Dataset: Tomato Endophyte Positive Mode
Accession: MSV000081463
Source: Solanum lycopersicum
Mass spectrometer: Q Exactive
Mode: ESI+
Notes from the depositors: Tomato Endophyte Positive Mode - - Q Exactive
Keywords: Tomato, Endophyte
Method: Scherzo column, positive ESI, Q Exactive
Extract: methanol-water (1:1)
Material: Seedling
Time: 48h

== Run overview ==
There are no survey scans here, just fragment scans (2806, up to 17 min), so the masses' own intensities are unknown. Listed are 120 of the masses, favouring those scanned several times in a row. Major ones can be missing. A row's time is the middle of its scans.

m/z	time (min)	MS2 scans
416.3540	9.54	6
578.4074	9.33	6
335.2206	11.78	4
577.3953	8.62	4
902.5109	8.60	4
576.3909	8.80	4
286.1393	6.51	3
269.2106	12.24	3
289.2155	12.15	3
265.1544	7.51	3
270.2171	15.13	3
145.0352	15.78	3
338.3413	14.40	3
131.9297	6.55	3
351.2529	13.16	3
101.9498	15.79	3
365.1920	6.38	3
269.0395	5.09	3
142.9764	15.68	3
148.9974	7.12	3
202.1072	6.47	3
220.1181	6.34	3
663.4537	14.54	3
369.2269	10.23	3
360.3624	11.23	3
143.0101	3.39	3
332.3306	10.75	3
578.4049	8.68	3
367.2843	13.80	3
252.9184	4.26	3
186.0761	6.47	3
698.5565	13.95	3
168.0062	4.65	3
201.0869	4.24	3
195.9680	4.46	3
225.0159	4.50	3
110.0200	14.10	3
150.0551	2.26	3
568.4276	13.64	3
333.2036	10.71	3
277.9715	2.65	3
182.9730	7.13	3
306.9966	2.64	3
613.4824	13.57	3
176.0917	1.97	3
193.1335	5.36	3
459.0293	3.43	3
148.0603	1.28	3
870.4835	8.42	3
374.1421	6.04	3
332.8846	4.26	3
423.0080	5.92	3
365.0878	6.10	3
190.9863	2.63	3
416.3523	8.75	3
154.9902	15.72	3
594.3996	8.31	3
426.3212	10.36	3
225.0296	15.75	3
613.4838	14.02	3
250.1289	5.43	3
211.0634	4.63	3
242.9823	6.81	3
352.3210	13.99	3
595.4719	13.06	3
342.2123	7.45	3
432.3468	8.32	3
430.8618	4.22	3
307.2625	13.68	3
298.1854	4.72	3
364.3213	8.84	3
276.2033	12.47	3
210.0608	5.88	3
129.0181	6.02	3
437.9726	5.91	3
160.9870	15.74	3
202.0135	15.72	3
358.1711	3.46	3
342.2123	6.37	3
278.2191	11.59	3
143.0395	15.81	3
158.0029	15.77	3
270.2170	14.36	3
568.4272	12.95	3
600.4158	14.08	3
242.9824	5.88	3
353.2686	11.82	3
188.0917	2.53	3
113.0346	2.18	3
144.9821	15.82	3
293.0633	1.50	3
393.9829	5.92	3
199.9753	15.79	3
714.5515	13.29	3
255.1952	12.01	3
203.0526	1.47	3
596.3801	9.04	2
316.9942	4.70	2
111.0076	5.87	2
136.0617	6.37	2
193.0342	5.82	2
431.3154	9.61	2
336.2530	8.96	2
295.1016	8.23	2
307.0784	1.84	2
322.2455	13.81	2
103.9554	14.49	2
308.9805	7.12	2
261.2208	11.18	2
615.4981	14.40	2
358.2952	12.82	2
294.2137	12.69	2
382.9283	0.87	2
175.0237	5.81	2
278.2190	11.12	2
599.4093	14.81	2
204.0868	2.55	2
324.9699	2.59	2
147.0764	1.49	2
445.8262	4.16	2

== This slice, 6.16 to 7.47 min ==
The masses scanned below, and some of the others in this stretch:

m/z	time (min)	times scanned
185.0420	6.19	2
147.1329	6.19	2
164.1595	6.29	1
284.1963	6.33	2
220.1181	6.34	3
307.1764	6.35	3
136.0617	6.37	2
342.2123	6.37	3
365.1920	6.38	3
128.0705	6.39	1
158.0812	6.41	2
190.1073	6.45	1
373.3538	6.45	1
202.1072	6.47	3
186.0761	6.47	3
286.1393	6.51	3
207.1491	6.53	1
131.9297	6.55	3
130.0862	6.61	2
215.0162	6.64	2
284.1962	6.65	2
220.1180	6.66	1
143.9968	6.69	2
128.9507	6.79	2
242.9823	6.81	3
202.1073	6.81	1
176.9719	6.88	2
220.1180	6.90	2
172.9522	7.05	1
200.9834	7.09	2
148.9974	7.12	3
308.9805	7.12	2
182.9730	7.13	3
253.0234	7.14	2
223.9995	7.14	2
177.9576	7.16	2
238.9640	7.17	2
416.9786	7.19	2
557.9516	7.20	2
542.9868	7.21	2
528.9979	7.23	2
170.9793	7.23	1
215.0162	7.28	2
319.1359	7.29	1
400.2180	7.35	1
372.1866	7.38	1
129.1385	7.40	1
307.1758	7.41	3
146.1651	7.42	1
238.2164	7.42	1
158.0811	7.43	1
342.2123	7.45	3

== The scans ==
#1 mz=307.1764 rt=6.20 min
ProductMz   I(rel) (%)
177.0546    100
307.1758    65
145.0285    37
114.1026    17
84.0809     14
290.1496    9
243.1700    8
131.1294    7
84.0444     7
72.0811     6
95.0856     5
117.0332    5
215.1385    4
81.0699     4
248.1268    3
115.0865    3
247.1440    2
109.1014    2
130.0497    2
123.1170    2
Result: C15H22N4O3, [M+H]+: Feruloyl agmatine or an isomer (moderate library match). COc1cc(C=CC(=O)NCCCCN=C(N)N)ccc1O. Belongs to Phenylpropanoids and polyketides > Cinnamic acids and derivatives.
Annotated peaks: m/z 307.1758 C15H23N4O3+ precursor; m/z 177.0546 C10H9O3+ (C5H14N4 lost); m/z 145.0285 C9H5O2+ (C6H18N4O lost); m/z 131.1294 C5H15N4+ (C10H8O3 lost); m/z 114.1026 C5H12N3+ (C10H11NO3 lost); m/z 72.0811 C4H10N+

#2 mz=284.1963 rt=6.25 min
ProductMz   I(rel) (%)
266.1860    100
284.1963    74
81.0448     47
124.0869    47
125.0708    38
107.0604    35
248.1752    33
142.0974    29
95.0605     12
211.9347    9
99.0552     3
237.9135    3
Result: Likely formula C14H25N3O3 ([M+H]+, ion C14H26N3O3+).
Structure candidates for C14H25N3O3 [M+H]+, most likely first: 7% CCCCCC(O)CC(=O)NC(CO)Cc1cnc[nH]1 (in silico); 3% CCC(O)CCCCC(=O)NC(CO)Cc1cnc[nH]1 (in silico); 3% O=C(CCCCCCCO)NC(CO)Cc1cnc[nH]1 (in silico); 87% none of these
Annotated peaks: m/z 284.1963 C14H26N3O3+ precursor; m/z 266.1860 C14H24N3O2+ (H2O lost); m/z 248.1752 C14H22N3O+ (2 H2O lost); m/z 142.0974 C6H12N3O+ (C8H14O2 lost); m/z 125.0708 C6H9N2O+ (C8H17NO2 lost); m/z 124.0869 C6H10N3+ (C8H16O3 lost); m/z 107.0604 C6H7N2+ (C8H19NO3 lost); m/z 95.0605 C5H7N2+ (C9H19NO3 lost); m/z 81.0448 C4H5N2+

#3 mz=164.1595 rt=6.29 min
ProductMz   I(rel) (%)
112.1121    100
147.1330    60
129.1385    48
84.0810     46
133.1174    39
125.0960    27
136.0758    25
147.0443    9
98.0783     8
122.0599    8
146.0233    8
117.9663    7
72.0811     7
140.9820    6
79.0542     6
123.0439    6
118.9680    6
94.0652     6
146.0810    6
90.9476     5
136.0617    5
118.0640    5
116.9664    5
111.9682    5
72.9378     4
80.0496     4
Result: Mass differences fit NH3 to 147.1330, CH5N to 133.1174.

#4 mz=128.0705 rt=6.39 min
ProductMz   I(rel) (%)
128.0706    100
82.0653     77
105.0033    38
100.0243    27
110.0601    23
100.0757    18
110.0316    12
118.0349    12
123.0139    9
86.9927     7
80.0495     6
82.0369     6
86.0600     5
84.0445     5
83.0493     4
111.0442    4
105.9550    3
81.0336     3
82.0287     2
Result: Composition C6H10NO2+; not identified further.
Annotated peaks: m/z 128.0706 C6H10NO2+ precursor; m/z 111.0442 C6H7O2+ (NH3 lost); m/z 110.0601 C6H8NO+ (H2O lost); m/z 100.0757 C5H10NO+ (CO lost); m/z 86.0600 C4H8NO+ (C2H2O lost); m/z 84.0445 C4H6NO+ (C2H4O lost); m/z 83.0493 C5H7O+ (CH3NO lost); m/z 82.0653 C5H8N+ (CH2O2 lost); m/z 81.0336 C5H5O+ (CH5NO lost); m/z 80.0495 C5H6N+ (CH4O2 lost)

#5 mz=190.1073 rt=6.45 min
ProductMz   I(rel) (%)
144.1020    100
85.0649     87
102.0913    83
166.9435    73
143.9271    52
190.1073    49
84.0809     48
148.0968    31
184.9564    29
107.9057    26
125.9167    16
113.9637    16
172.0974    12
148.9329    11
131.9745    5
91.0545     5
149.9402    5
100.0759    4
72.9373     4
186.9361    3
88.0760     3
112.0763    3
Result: Composition C8H16NO4+; not identified further.
Annotated peaks: m/z 190.1073 C8H16NO4+ precursor; m/z 172.0974 C8H14NO3+ (H2O lost); m/z 148.0968 C6H14NO3+ (C2H2O lost); m/z 144.1020 C7H14NO2+ (CH2O2 lost); m/z 102.0913 C5H12NO+ (C3H4O3 lost); m/z 100.0759 C5H10NO+ (C3H6O3 lost); m/z 91.0545 C7H7+; m/z 85.0649 C5H9O+ (C3H7NO3 lost); m/z 84.0809 C5H10N+ (C3H6O4 lost)

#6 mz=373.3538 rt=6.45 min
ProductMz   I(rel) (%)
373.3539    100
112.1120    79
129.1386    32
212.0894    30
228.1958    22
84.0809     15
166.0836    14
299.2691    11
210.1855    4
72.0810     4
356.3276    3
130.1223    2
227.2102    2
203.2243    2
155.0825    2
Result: Likely formula C20H44N4O2 ([M+H]+, ion C20H45N4O2+). Class: Fatty Acyls.
Structure candidates for C20H44N4O2 [M+H]+, most likely first: 9% CCCCCC(O)CCCC(=O)NCCCNCCCCNCCCN (in silico); 6% CCCCCCC(O)CCC(=O)NCCCNCCCCNCCCN (in silico); 85% none of these
Annotated peaks: m/z 373.3539 C20H45N4O2+ precursor; m/z 299.2691 C17H35N2O2+ (C3H10N2 lost); m/z 228.1958 C13H26NO2+ (C7H19N3 lost); m/z 129.1386 C7H17N2+; m/z 112.1120 C7H14N+; m/z 84.0809 C5H10N+; m/z 72.0810 C4H10N+

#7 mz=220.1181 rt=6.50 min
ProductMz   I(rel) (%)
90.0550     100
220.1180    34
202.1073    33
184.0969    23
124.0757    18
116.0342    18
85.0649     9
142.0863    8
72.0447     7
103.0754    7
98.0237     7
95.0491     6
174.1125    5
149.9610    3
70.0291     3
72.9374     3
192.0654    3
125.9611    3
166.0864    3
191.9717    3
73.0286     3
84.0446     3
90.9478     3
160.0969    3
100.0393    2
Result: Level 2: pantothenic acid | C9H17NO5 | [M+H]+ | CC(C)(CO)C(O)C(=O)NCCC(=O)O. Class: Organic oxygen compounds / Organooxygen compounds.
Annotated peaks: m/z 220.1180 C9H18NO5+ precursor; m/z 202.1073 C9H16NO4+ (H2O lost); m/z 184.0969 C9H14NO3+ (2 H2O lost); m/z 174.1125 C8H16NO3+ (CH2O2 lost); m/z 166.0864 C9H12NO2+ (3 H2O lost); m/z 160.0969 C7H14NO3+ from *CNC(=O)C(O)C(C)(C)CO; m/z 142.0863 C7H12NO2+ (C2H6O3 lost); m/z 124.0757 C7H10NO+; m/z 116.0342 C4H6NO3+ from *C(=O)NCCC(=O)O; m/z 103.0754 C5H11O2+ from *C(O)C(C)(C)CO; m/z 100.0393 C4H6NO2+ (C5H12O3 lost); m/z 98.0237 C4H4NO2+; m/z 95.0491 C6H7O+; m/z 90.0550 C3H8NO2+ (C6H10O3 lost); m/z 85.0649 C5H9O+ (C4H9NO4 lost); m/z 73.0286 C3H5O2+ (C6H13NO3 lost); m/z 72.0447 C3H6NO+ (C6H12O4 lost); m/z 70.0291 C3H4NO+ (C6H14O4 lost)

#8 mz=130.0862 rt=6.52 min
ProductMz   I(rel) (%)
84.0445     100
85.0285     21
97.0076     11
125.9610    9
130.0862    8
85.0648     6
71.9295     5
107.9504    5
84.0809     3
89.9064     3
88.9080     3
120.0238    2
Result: Composition C6H12NO2+; not identified further.
Annotated peaks: m/z 130.0862 C6H12NO2+ precursor; m/z 85.0648 C5H9O+ (CH3NO lost); m/z 85.0285 C4H5O2+ (C2H7N lost); m/z 84.0445 C4H6NO+ (C2H6O lost)

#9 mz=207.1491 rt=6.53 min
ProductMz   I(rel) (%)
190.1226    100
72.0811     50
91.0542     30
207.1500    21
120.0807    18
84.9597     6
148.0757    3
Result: Likely formula C12H18N2O ([M+H]+, ion C12H19N2O+). Class: Benzene and substituted derivatives.
Structure candidates for C12H18N2O [M+H]+, most likely first: 22% N-(4-aminobutyl)-2-phenylacetamide, NCCCCNC(=O)Cc1ccccc1 (in silico); 78% none of these
Annotated peaks: m/z 207.1500 C12H19N2O+ precursor; m/z 190.1226 C12H16NO+ (NH3 lost); m/z 120.0807 C8H10N+ (C4H9NO lost); m/z 91.0542 C7H7+ (C5H12N2O lost); m/z 72.0811 C4H10N+ (C8H9NO lost)

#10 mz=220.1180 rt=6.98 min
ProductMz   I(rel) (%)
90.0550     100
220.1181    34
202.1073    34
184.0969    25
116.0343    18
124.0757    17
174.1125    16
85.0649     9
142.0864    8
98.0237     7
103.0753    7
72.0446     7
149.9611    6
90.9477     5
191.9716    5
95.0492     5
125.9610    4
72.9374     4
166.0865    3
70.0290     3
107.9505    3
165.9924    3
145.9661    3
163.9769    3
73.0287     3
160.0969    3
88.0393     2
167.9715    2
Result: C9H17NO5, seen as [M+H]+. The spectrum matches pantothenic acid, O=C(O)CCNC(=O)C(O)C(C)(C)CO (MSI level 2). Class: Organic oxygen compounds > Organooxygen compounds.
Annotated peaks: m/z 220.1181 C9H18NO5+ precursor; m/z 202.1073 C9H16NO4+ (H2O lost); m/z 184.0969 C9H14NO3+ (2 H2O lost); m/z 174.1125 C8H16NO3+ (CH2O2 lost); m/z 166.0865 C9H12NO2+ (3 H2O lost); m/z 160.0969 C7H14NO3+ from *CNC(=O)C(O)C(C)(C)CO; m/z 142.0864 C7H12NO2+ (C2H6O3 lost); m/z 124.0757 C7H10NO+; m/z 116.0343 C4H6NO3+ from *C(=O)NCCC(=O)O; m/z 103.0753 C5H11O2+ from *C(O)C(C)(C)CO; m/z 98.0237 C4H4NO2+; m/z 95.0492 C6H7O+; m/z 90.0550 C3H8NO2+ (C6H10O3 lost); m/z 85.0649 C5H9O+ (C4H9NO4 lost); m/z 73.0287 C3H5O2+ (C6H13NO3 lost); m/z 72.0446 C3H6NO+ (C6H12O4 lost); m/z 70.0290 C3H4NO+ (C6H14O4 lost)

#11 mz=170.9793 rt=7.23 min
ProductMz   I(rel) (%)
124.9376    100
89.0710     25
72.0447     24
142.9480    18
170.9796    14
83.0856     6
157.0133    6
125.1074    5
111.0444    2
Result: Mass differences fit C2H4 to 142.9480, C2H6O to 124.9376.

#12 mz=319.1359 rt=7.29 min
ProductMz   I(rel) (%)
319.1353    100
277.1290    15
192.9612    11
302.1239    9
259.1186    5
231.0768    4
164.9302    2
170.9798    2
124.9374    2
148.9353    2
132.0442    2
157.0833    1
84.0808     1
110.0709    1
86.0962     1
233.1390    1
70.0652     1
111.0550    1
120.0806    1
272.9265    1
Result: Small ions: 120.0806 C8H10N+, 111.0550 C5H7N2O+, 110.0709 C5H8N3+, 86.0962 C5H12N+, 84.0808 C5H10N+, 70.0652 C4H8N+.

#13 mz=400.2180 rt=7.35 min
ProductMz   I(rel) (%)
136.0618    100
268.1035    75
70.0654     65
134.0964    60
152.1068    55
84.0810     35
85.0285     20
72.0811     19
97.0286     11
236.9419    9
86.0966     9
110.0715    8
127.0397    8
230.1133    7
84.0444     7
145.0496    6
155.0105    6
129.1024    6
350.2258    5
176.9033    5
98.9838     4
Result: Likely formula C17H29N5O6 ([M+H]+, ion C17H30N5O6+). Class: Polypeptides. A better scan would help confirm this.
Annotated peaks: m/z 268.1035 C10H14N5O4+ (C7H16O2 lost); m/z 230.1133 C9H16N3O4+ (C8H14N2O2 lost); m/z 152.1068 C9H14NO+; m/z 145.0496 C6H9O4+; m/z 136.0618 C5H6N5+; m/z 134.0964 C9H12N+; m/z 129.1024 C6H13N2O+; m/z 127.0397 C6H7O3+; m/z 110.0715 C5H8N3+; m/z 97.0286 C5H5O2+; m/z 86.0966 C5H12N+; m/z 85.0285 C4H5O2+; m/z 84.0810 C5H10N+; m/z 84.0444 C4H6NO+; m/z 72.0811 C4H10N+; m/z 70.0654 C4H8N+

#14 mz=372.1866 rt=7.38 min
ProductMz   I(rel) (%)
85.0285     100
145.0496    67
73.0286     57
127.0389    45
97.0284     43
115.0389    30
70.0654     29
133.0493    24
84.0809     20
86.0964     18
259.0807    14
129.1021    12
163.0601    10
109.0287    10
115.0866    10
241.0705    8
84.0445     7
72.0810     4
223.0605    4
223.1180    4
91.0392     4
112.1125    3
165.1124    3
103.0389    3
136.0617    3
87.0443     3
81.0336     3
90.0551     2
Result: Composition C14H30NO10+; not identified further. Class: Organooxygen compounds.
Annotated peaks: m/z 259.0807 C11H15O7+; m/z 241.0705 C11H13O6+; m/z 163.0601 C6H11O5+; m/z 145.0496 C6H9O4+; m/z 133.0493 C5H9O4+; m/z 127.0389 C6H7O3+; m/z 115.0389 C5H7O3+; m/z 109.0287 C6H5O2+; m/z 97.0284 C5H5O2+; m/z 85.0285 C4H5O2+; m/z 73.0286 C3H5O2+

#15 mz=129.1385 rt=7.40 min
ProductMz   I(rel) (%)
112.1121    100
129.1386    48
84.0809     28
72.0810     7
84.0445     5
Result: Composition C7H17N2+; not identified further. Class: Organonitrogen compounds. May be an in-source fragment.
Annotated peaks: m/z 129.1386 C7H17N2+ precursor; m/z 112.1121 C7H14N+ (NH3 lost); m/z 84.0809 C5H10N+ (C2H7N lost); m/z 72.0810 C4H10N+ (C3H7N lost)

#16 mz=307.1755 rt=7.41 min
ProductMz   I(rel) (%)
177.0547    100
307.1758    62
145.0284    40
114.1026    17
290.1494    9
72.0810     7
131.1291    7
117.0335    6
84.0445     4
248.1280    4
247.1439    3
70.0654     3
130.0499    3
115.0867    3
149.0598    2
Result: [M+H]+, C15H22N4O3, COc1cc(C=CC(=O)NCCCCN=C(N)N)ccc1O, Feruloyl agmatine [level 2]. Class: Cinnamic acids and derivatives.
Annotated peaks: m/z 307.1758 C15H23N4O3+ precursor; m/z 177.0547 C10H9O3+ feruloyl acylium; m/z 145.0284 C9H5O2+ (C6H18N4O lost); m/z 131.1291 C5H15N4+ from *NCCCCN=C(N)N; m/z 114.1026 C5H12N3+ from *CCCCN=C(N)N; m/z 72.0810 C4H10N+

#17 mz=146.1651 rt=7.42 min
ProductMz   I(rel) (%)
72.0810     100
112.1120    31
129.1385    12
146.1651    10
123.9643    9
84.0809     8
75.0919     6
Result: Putatively spermidine (C7H19N3, [M+H]+): NCCCCNCCCN A positional isomer or stereoisomer could give the same spectrum. (Organic nitrogen compounds > Organonitrogen compounds).
Annotated peaks: m/z 146.1651 C7H20N3+ precursor; m/z 129.1385 C7H17N2+ (NH3 lost); m/z 75.0919 C3H11N2+ (C4H9N lost); m/z 72.0810 C4H10N+ from *CCCCN

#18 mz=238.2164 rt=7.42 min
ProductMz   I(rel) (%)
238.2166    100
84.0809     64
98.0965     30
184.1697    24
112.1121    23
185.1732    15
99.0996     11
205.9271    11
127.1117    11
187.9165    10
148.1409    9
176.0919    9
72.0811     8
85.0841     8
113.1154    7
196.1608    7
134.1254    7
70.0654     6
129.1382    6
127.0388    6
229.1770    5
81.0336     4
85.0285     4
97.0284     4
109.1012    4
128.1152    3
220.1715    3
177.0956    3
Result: Tentative composition C15H28NO+.
Annotated peaks: m/z 238.2166 C15H28NO+ precursor; m/z 184.1697 C11H22NO+ (C4H6 lost); m/z 127.1117 C8H15O+ (C7H13N lost); m/z 112.1121 C7H14N+ (C8H14O lost); m/z 109.1012 C8H13+ (C7H15NO lost); m/z 98.0965 C6H12N+ (C9H16O lost); m/z 84.0809 C5H10N+ (C10H18O lost); m/z 81.0336 C5H5O+ (C10H23N lost); m/z 72.0811 C4H10N+ (C11H18O lost); m/z 70.0654 C4H8N+ (C11H20O lost)

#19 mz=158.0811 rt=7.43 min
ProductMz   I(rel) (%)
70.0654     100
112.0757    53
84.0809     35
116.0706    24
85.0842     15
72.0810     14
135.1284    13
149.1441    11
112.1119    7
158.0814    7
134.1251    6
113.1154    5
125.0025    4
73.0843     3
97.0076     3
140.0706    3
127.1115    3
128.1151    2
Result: [M+H]+ of C7H11NO3, probably N-acetylproline, CC(=O)N1CCCC1C(=O)O.
Structure candidates for C7H11NO3 [M+H]+, most likely first: 77% N-acetylproline, CC(=O)N1CCCC1C(=O)O; 23% none of these
Annotated peaks: m/z 158.0814 C7H12NO3+ precursor; m/z 116.0706 C5H10NO2+ (C2H2O lost); m/z 112.0757 C6H10NO+ (CH2O2 lost); m/z 84.0809 C5H10N+ (C2H2O3 lost); m/z 72.0810 C4H10N+ (C3H2O3 lost); m/z 70.0654 C4H8N+ pyrrolinium (proline/pyrrolidine immonium)

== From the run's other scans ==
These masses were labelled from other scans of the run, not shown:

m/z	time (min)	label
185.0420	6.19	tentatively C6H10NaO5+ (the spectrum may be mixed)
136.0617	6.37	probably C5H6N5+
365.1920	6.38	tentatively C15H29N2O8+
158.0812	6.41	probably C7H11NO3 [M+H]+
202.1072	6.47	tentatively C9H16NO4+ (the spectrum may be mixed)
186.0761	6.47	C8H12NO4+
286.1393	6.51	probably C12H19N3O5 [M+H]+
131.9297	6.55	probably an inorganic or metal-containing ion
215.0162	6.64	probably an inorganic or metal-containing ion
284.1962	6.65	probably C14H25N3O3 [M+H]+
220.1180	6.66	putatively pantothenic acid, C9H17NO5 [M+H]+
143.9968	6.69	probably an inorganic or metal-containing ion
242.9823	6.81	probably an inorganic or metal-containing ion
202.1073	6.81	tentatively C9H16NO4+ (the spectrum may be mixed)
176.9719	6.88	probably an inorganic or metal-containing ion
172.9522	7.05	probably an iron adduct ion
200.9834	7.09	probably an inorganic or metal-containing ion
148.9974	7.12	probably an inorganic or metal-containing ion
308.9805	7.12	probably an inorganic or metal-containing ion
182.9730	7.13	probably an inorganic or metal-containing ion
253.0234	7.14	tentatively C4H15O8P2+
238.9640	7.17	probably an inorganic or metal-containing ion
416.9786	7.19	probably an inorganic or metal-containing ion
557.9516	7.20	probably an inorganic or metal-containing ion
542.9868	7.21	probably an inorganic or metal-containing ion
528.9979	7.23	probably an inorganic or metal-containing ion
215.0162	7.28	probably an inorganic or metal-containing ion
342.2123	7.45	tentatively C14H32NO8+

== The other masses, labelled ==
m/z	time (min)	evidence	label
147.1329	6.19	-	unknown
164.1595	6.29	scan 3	unknown
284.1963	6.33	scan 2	probably C14H25N3O3 [M+H]+
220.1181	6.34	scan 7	putatively pantothenic acid, C9H17NO5 [M+H]+
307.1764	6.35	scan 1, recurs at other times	tentatively Feruloyl agmatine or an isomer, C15H22N4O3 [M+H]+ (perhaps background, or a peak's tail)
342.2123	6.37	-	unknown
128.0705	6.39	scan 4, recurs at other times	C6H10NO2+ (perhaps background, or a peak's tail)
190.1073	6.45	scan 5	C8H16NO4+
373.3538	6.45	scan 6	probably C20H44N4O2 [M+H]+
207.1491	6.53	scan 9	probably C12H18N2O [M+H]+
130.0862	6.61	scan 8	C6H12NO2+
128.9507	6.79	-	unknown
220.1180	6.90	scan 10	putatively pantothenic acid, C9H17NO5 [M+H]+
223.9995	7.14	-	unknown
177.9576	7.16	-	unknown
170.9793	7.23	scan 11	unknown
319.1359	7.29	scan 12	unknown
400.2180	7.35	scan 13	probably C17H29N5O6 [M+H]+
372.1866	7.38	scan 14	C14H30NO10+
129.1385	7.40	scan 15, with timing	probably [M+H-NH3]+ of the molecule that gives 146.1651 (putatively spermidine)
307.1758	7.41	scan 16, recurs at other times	putatively Feruloyl agmatine, C15H22N4O3 [M+H]+ (perhaps background, or a peak's tail)
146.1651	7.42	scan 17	putatively spermidine, C7H19N3 [M+H]+
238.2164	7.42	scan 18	tentatively C15H28NO+
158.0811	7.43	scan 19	likely N-acetylproline, C7H11NO3 [M+H]+

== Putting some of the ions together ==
- At 7.42 min, 2 masses probably come from one molecule, putatively spermidine (C7H19N3): 146.1651 [M+H]+ and 129.1385 [M+H-NH3]+.